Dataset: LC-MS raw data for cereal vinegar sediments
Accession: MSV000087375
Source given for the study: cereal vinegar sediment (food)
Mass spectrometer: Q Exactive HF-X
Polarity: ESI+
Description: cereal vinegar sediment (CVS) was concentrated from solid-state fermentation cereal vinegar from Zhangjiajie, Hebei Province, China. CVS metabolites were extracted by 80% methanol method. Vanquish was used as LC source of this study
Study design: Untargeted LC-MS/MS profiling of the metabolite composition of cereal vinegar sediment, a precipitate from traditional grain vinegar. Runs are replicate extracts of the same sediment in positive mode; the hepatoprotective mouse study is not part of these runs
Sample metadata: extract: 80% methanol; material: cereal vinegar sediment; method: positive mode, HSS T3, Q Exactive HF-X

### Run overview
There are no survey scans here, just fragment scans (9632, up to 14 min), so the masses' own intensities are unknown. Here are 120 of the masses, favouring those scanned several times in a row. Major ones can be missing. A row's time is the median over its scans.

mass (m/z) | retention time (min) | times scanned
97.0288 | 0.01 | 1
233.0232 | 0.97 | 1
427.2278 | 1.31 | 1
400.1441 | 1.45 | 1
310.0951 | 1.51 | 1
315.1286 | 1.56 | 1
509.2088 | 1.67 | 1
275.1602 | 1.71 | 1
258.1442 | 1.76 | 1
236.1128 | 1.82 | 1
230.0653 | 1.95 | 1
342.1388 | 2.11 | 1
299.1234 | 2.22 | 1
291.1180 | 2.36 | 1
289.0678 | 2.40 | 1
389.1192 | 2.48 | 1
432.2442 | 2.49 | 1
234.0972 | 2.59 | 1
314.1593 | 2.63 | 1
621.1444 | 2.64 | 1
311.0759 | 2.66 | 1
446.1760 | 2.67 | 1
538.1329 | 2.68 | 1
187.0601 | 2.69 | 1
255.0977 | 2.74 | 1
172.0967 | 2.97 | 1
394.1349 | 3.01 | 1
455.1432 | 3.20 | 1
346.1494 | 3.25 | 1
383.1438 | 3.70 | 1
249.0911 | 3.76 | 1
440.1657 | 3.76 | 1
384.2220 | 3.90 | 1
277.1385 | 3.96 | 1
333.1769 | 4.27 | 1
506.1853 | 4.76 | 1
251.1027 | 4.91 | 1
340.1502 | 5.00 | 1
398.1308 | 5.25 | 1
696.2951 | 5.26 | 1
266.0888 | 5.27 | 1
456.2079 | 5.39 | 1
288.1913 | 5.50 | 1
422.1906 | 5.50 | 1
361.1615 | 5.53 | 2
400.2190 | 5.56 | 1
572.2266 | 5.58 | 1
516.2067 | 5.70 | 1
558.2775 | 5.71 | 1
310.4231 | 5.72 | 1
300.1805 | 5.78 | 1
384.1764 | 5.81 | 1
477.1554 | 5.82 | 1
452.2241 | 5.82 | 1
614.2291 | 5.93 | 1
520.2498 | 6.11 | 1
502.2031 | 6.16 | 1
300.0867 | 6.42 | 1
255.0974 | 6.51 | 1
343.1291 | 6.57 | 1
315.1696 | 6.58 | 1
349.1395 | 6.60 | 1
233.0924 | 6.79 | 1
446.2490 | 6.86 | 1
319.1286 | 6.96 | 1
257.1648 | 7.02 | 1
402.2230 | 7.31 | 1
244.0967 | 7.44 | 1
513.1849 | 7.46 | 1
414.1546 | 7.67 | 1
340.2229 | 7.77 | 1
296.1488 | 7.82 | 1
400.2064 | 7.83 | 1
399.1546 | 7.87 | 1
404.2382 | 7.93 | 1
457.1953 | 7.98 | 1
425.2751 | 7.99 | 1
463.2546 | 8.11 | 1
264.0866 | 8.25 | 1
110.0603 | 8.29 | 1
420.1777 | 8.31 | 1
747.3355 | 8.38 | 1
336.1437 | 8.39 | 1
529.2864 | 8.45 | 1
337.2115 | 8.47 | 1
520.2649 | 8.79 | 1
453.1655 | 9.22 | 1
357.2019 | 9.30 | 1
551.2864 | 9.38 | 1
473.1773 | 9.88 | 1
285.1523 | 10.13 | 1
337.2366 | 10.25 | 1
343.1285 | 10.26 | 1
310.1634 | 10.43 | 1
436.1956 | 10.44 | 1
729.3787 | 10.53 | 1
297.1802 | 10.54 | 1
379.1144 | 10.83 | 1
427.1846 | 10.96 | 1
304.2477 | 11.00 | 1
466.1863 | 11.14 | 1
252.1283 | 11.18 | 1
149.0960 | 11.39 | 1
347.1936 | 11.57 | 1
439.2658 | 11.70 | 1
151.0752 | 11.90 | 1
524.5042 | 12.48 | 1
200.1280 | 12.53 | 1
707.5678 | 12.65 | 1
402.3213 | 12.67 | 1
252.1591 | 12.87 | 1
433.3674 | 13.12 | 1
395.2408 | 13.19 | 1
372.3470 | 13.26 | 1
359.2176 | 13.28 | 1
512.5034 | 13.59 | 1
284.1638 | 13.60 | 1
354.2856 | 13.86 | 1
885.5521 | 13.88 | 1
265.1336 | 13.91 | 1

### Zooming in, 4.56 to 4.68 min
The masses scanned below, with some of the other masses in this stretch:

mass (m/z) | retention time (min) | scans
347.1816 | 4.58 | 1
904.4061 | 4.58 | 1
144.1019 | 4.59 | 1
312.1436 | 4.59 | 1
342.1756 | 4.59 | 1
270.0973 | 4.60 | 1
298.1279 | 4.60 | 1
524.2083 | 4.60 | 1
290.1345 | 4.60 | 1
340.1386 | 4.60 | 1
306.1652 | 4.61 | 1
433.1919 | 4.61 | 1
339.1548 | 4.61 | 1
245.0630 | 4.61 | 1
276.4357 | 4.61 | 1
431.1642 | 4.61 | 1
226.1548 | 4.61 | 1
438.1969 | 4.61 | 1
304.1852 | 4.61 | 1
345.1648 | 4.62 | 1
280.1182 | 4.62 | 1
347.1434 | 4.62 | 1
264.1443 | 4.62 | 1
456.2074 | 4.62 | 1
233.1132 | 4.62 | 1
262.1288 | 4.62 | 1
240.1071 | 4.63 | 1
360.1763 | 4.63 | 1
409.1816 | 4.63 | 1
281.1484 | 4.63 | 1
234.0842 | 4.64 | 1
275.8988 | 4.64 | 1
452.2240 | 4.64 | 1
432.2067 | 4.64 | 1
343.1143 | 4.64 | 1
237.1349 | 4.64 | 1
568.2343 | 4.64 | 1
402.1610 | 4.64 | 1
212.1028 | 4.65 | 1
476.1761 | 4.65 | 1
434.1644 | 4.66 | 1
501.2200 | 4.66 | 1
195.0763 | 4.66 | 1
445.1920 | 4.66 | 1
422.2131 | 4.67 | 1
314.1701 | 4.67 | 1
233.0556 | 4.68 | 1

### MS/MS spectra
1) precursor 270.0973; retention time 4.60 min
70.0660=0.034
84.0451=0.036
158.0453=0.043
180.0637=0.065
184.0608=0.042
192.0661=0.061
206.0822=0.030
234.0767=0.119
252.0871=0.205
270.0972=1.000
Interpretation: Composition C12H16NO6+; not identified further. (p = 1.00).
Peak formulas, by exact mass:
  270.0972: C12H16NO6+ precursor
  252.0871: C12H14NO5+
  234.0767: C12H12NO4+
  206.0822: C11H12NO3+
  192.0661: C10H10NO3+
  184.0608: C8H10NO4+
  158.0453: C6H8NO4+
  84.0451: C4H6NO+
  70.0660: C4H8N+

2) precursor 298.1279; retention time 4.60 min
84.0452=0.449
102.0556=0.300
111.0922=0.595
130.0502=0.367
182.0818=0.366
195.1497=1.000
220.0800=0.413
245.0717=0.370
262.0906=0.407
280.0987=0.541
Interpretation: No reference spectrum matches. No confident formula. Low-mass fragments fit 130.0502 C5H8NO3+, 111.0922 C6H11N2+, 102.0556 C4H8NO2+, 84.0452 C4H6NO+. Possible markers: 84.0452 (glutamate or glutamine fragment).

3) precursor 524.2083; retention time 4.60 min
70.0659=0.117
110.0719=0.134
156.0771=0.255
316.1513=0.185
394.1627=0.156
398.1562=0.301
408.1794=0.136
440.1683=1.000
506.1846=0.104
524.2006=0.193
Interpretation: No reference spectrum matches. No confident formula. Low-mass fragments fit 156.0771 C6H10N3O2+, 110.0719 C5H8N3+, 70.0659 C4H8N+.

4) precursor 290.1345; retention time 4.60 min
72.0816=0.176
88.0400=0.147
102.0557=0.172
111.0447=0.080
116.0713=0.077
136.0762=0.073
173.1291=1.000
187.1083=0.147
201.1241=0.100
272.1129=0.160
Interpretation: Best ion formula, uncertain: C11H20N3O6+. May be an in-source fragment. (p = 0.87).
Peak formulas, by exact mass:
  201.1241: C9H17N2O3+
  187.1083: C8H15N2O3+
  173.1291: C8H17N2O2+
  136.0762: C8H10NO+
  116.0713: C5H10NO2+
  111.0447: C6H7O2+
  102.0557: C4H8NO2+
  88.0400: C3H6NO2+
  72.0816: C4H10N+

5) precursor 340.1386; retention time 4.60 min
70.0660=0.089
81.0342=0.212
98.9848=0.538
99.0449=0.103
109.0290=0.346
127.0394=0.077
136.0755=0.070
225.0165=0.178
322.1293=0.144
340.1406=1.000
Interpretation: Best ion formula, uncertain: C16H22NO7+. This scan alone may not settle the call. (p = 0.75).
Peak formulas, by exact mass:
  340.1406: C16H22NO7+ precursor
  322.1293: C16H20NO6+
  136.0755: C8H10NO+
  127.0394: C6H7O3+
  109.0290: C6H5O2+
  99.0449: C5H7O2+
  81.0342: C5H5O+
  70.0660: C4H8N+

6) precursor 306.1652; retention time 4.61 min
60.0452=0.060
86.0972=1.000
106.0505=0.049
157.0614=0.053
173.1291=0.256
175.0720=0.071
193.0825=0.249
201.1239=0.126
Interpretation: C12H24N3O6+; most likely C12H23N3O6 as [M+H]+. No structure assigned. (p = 0.97). Likely class: Polypeptides.
Ranked candidates for C12H23N3O6 [M+H]+:
  Leu-Ser-Ser, CC(C)CC(N)C(=O)NC(CO)C(=O)NC(CO)C(=O)O 39%
  Ile-Ser-Ser, CCC(C)C(N)C(=O)NC(CO)C(=O)NC(CO)C(=O)O 8%
  none of these 53%
Peak formulas, by exact mass:
  201.1239: C9H17N2O3+
  193.0825: C6H13N2O5+
  175.0720: C6H11N2O4+
  173.1291: C8H17N2O2+
  157.0614: C6H9N2O3+
  106.0505: C3H8NO3+
  86.0972: C5H12N+
  60.0452: C2H6NO+

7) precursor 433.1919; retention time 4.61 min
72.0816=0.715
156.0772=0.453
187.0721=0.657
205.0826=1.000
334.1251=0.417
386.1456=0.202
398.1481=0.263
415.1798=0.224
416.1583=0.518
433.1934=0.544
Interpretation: C17H29N4O9+; most likely C17H28N4O9 as [M+H]+. No structure assigned. (p = 0.97).
Peak formulas, by exact mass:
  433.1934: C17H29N4O9+ precursor
  334.1251: C12H20N3O8+
  205.0826: C7H13N2O5+
  187.0721: C7H11N2O4+
  156.0772: C6H10N3O2+
  72.0816: C4H10N+

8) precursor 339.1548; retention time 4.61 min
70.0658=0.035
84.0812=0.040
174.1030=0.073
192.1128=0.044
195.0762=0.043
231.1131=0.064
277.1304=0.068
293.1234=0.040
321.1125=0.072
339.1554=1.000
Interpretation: Best ion formula, uncertain: C16H23N2O6+. This spectrum alone may not be enough to confirm it.

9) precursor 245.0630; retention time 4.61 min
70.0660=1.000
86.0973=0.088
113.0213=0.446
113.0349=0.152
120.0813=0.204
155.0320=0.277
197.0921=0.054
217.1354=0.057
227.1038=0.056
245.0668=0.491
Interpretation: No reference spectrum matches. No confident formula. Neutral losses: C5H8O4 to 113.0213. Low-mass fragments fit 113.0349 C4H5N2O2+.

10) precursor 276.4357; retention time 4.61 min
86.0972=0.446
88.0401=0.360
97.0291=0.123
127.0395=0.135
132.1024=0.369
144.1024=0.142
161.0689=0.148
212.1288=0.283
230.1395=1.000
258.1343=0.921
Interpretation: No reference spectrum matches. No confident formula.

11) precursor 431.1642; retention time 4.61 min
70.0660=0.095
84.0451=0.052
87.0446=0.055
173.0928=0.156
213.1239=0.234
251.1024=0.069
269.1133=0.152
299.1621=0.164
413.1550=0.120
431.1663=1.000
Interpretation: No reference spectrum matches. No confident formula. Neutral losses: H2O to 413.1550, C6H10O5 to 269.1133, C6H12O6 to 251.1024. Low-mass fragments fit 173.0928 C7H13N2O3+, 87.0446 C4H7O2+, 84.0451 C4H6NO+. Possible markers: 84.0451 (glutamate or glutamine fragment).

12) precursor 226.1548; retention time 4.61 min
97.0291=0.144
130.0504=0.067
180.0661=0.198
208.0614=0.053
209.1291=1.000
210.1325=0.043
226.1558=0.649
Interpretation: C11H20N3O2+; most likely C11H19N3O2 as [M+H]+. No structure assigned. (p = 0.91). Likely class: Carboxylic acids and derivatives.
Ranked candidates for C11H19N3O2 [M+H]+:
  NCCCCC1NC(=O)C2CCCN2C1=O 40%
  none of these 60%
Peak formulas, by exact mass:
  226.1558: C11H20N3O2+ precursor
  209.1291: C11H17N2O2+
  97.0291: C5H5O2+

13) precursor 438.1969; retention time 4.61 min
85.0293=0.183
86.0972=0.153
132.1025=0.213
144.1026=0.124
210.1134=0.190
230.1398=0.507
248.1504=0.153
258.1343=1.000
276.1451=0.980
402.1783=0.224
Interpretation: Composition C18H32NO11+; not identified further. (p = 0.96).
Peak formulas, by exact mass:
  402.1783: C18H28NO9+
  276.1451: C12H22NO6+
  258.1343: C12H20NO5+
  248.1504: C11H22NO5+
  230.1398: C11H20NO4+
  210.1134: C11H16NO3+
  144.1026: C7H14NO2+
  132.1025: C6H14NO2+
  86.0972: C5H12N+
  85.0293: C4H5O2+

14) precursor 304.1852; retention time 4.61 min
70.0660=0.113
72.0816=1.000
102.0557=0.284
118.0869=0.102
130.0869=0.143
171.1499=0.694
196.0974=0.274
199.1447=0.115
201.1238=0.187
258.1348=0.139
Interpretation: C13H26N3O5+; most likely C13H25N3O5 as [M+H]+. No structure assigned. (p = 0.78).
Peak formulas, by exact mass:
  258.1348: C12H20NO5+
  201.1238: C9H17N2O3+
  199.1447: C10H19N2O2+
  196.0974: C10H14NO3+
  171.1499: C9H19N2O+
  130.0869: C6H12NO2+
  118.0869: C5H12NO2+
  102.0557: C4H8NO2+
  72.0816: C4H10N+
  70.0660: C4H8N+

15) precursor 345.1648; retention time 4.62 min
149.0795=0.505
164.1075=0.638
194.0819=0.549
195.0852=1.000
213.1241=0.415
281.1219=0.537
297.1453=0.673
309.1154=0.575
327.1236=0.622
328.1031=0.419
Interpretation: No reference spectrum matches. No confident formula. Neutral losses: C5H8O4 to 213.1241. Low-mass fragments fit 164.1075 C10H14NO+.

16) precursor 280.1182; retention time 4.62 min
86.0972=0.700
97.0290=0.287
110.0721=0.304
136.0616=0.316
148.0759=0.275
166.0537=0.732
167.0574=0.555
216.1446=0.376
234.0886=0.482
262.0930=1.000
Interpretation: Best ion formula, uncertain: C14H18NO5+. May be an in-source fragment.

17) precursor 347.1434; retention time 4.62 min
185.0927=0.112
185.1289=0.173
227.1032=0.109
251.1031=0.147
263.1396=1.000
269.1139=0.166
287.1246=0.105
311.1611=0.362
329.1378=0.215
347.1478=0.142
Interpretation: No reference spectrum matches. No confident formula. Neutral losses: C2H4O2 to 287.1246, C6H10O5 to 185.0927.

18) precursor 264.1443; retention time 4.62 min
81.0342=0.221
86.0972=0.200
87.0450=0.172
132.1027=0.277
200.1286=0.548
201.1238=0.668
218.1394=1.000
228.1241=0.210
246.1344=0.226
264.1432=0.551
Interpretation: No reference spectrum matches. No confident formula. Neutral losses: H2O to 246.1344, CH2O2 to 218.1394, CH2O2 + H2O to 200.1286, C5H8O4 to 132.1027. Low-mass fragments fit 132.1027 C6H14NO2+, 86.0972 C5H12N+, 81.0342 C5H5O+.

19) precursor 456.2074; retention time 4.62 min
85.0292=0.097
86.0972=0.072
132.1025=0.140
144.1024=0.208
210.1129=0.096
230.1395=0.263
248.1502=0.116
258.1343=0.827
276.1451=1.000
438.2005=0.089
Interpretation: Composition C18H34NO12+; not identified further. (p = 1.00).
Peak formulas, by exact mass:
  438.2005: C18H32NO11+
  276.1451: C12H22NO6+
  258.1343: C12H20NO5+
  248.1502: C11H22NO5+
  230.1395: C11H20NO4+
  210.1129: C11H16NO3+
  144.1024: C7H14NO2+
  132.1025: C6H14NO2+
  86.0972: C5H12N+
  85.0292: C4H5O2+

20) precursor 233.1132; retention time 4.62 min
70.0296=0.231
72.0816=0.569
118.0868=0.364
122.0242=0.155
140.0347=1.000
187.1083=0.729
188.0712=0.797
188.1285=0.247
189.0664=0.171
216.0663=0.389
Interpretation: C9H17N2O5+; most likely C9H16N2O5 as [M+H]+. No structure assigned. (p = 0.99).
Peak formulas, by exact mass:
  187.1083: C8H15N2O3+
  140.0347: C6H6NO3+
  122.0242: C6H4NO2+
  118.0868: C5H12NO2+
  72.0816: C4H10N+
  70.0296: C3H4NO+

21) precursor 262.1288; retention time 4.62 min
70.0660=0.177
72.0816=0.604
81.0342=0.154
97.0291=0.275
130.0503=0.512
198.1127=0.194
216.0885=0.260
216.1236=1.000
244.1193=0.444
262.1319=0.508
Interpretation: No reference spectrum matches. No confident formula. Neutral losses: H2O to 244.1193, CH2O2 to 216.1236, C2H6O to 216.0885, CH2O2 + H2O to 198.1127. Low-mass fragments fit 130.0503 C5H8NO3+, 97.0291 C5H5O2+, 81.0342 C5H5O+, 72.0816 C4H10N+.

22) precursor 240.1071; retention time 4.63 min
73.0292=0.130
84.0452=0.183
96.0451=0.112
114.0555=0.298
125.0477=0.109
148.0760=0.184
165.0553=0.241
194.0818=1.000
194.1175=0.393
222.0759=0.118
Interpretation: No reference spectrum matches. No confident formula. Low-mass fragments fit 114.0555 C5H8NO2+, 96.0451 C5H6NO+, 84.0452 C4H6NO+, 73.0292 C3H5O2+. Possible markers: 84.0452 (glutamate or glutamine fragment).

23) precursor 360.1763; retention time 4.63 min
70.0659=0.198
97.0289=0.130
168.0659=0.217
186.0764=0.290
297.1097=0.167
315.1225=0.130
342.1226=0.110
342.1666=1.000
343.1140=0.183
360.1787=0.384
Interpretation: Ion C15H26N3O7+; neutral C15H25N3O7, RDBE 5; structure open.
Peak formulas, by exact mass:
  360.1787: C15H26N3O7+ precursor
  342.1666: C15H24N3O6+
  297.1097: C13H17N2O6+
  186.0764: C8H12NO4+
  168.0659: C8H10NO3+
  97.0289: C5H5O2+
  70.0659: C4H8N+

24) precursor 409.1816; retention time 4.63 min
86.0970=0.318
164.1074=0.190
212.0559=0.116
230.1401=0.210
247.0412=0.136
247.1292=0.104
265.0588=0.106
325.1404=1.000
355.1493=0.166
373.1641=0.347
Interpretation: C16H29N2O10+; most likely C16H28N2O10 as [M+H]+. No structure assigned. (p = 0.95). Likely class: Carboxylic acids and derivatives.
Ranked candidates for C16H28N2O10 [M+H]+:
  N-(1-deoxyfructos-1-yl)-isoleucyl-aspartate, CCC(C)C(NCC1(O)OCC(O)C(O)C1O)C(=O)NC(CC(=O)O)C(=O)O 23%
  CC(C)CC(NCC(=O)C(O)C(O)C(O)CO)C(=O)NC(CC(=O)O)C(=O)O (in silico) 4%
  none of these 73%
Peak formulas, by exact mass:
  325.1404: C15H21N2O6+
  247.1292: C10H19N2O5+
  247.0412: C4H11N2O10+
  230.1401: C11H20NO4+
  212.0559: C9H10NO5+
  164.1074: C10H14NO+
  86.0970: C5H12N+

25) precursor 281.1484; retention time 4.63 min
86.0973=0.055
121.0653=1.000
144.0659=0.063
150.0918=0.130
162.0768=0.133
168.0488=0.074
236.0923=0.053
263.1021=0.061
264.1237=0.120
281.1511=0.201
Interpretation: C14H21N2O4+; most likely C14H20N2O4 as [M+H]+. No structure assigned. (p = 0.72).
Peak formulas, by exact mass:
  281.1511: C14H21N2O4+ precursor
  264.1237: C14H18NO4+
  236.0923: C12H14NO4+
  162.0768: C6H12NO4+
  150.0918: C9H12NO+
  144.0659: C6H10NO3+
  121.0653: C8H9O+
  86.0973: C5H12N+

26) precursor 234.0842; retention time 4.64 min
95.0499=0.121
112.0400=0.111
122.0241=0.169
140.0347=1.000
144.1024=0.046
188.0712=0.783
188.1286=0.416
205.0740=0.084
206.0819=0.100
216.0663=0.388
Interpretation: Composition C9H13N3NaO3+; not identified further. This ion alone may not settle the call. Much of the strong signal is not assigned to this ion.

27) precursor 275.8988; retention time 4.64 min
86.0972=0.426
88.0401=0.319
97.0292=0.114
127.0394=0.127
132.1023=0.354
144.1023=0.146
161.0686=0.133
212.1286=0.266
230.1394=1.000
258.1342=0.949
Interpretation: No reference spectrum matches. No confident formula.

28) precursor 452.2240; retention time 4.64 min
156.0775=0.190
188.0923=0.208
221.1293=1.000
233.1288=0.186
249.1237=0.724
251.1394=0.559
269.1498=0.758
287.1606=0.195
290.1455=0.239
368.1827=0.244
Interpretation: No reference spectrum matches. No confident formula. Low-mass fragments fit 156.0775 C6H10N3O2+.

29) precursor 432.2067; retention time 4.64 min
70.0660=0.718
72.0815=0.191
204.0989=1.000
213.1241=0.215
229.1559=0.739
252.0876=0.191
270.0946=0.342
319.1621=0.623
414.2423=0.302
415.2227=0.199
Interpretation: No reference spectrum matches. No confident formula. Low-mass fragments fit 72.0815 C4H10N+, 70.0660 C4H8N+. Possible markers: 70.0660 (proline immonium).

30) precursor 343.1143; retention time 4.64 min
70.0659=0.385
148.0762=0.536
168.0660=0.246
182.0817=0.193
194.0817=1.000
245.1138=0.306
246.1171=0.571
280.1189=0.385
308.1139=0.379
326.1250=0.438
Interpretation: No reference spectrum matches. Ranked ion formulas (unconfirmed): C15H23N2O3S2+ 0.52. The first would be C15H22N2O3S2 as [M+H]+. Assuming C15H23N2O3S2+: peaks explained: 246.1171 C11H20NO3S+, 194.0817 C10H12NO3+, 182.0817 C9H12NO3+, 168.0660 C8H10NO3+, 148.0762 C9H10NO+, 70.0659 C4H8N+.

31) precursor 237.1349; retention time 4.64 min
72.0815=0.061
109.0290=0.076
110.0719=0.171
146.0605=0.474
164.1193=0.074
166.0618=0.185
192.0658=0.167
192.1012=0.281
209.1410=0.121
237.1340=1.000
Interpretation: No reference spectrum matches. Ranked ion formulas (unconfirmed): C11H17N4O2+ 0.67. Assuming C11H17N4O2+: fragment formulas: 209.1410 C10H17N4O+, 166.0618 C7H8N3O2+, 164.1193 C9H14N3+, 146.0605 C9H8NO+, 110.0719 C5H8N3+, 109.0290 C6H5O2+, 72.0815 C4H10N+. Neutral losses: CO to 209.1410.

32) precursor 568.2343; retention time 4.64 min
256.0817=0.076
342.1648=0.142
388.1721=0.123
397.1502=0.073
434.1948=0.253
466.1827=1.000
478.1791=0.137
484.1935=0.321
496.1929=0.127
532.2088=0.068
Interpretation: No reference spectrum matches. No confident formula. Neutral losses: C6H12O6 to 388.1721.

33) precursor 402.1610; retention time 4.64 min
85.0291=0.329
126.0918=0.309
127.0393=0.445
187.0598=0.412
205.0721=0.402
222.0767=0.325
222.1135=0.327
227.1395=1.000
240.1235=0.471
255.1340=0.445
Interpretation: Best ion formula, uncertain: C14H28NO12+. (p = 0.66).
Peak formulas, by exact mass:
  240.1235: C12H18NO4+
  222.1135: C12H16NO3+
  222.0767: C11H12NO4+
  205.0721: C8H13O6+
  127.0393: C6H7O3+
  85.0291: C4H5O2+

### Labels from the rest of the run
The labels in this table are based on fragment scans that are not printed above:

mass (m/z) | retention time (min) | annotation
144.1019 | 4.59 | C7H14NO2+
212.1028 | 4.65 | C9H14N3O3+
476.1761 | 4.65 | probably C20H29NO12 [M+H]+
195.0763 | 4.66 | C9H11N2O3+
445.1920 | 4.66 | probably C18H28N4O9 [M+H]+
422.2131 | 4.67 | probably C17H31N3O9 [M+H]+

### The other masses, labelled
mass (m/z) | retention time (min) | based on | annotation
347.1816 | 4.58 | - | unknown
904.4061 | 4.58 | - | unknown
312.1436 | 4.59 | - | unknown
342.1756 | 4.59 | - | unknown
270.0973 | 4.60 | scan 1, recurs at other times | C12H16NO6+ (perhaps background, or a peak's tail)
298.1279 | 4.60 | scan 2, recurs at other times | unknown (perhaps background, or a peak's tail)
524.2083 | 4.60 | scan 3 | unknown
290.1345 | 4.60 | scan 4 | tentatively C11H20N3O6+
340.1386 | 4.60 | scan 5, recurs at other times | tentatively C16H22NO7+ (perhaps background, or a peak's tail)
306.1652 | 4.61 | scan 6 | probably C12H23N3O6 [M+H]+
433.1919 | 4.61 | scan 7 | probably C17H28N4O9 [M+H]+
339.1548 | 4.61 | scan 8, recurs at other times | tentatively C16H23N2O6+ (perhaps background, or a peak's tail)
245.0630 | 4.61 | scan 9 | unknown
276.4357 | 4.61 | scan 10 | unknown
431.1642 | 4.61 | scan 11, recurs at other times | unknown (perhaps background, or a peak's tail)
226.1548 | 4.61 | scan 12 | probably C11H19N3O2 [M+H]+
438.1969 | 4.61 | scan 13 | C18H32NO11+
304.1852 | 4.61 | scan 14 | probably C13H25N3O5 [M+H]+
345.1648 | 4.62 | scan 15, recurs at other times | unknown (perhaps background, or a peak's tail)
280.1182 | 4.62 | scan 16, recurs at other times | tentatively C14H18NO5+ (perhaps background, or a peak's tail)
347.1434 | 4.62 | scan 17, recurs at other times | unknown (perhaps background, or a peak's tail)
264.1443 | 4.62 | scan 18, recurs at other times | unknown (perhaps background, or a peak's tail)
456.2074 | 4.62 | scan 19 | C18H34NO12+
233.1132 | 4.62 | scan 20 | probably C9H16N2O5 [M+H]+
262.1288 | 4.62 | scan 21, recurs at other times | unknown (perhaps background, or a peak's tail)
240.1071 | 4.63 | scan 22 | unknown
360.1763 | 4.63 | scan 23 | C15H26N3O7+
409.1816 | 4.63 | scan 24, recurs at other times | probably C16H28N2O10 [M+H]+ (perhaps background, or a peak's tail)
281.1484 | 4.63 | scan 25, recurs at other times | probably C14H20N2O4 [M+H]+ (perhaps background, or a peak's tail)
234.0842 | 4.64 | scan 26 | probably C9H13N3NaO3+ (the spectrum may be mixed)
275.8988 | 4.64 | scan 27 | unknown
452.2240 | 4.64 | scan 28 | unknown
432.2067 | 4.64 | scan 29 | unknown
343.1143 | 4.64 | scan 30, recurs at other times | unknown (perhaps background, or a peak's tail)
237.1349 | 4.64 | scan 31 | unknown
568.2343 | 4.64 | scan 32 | unknown
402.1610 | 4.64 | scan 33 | tentatively C14H28NO12+
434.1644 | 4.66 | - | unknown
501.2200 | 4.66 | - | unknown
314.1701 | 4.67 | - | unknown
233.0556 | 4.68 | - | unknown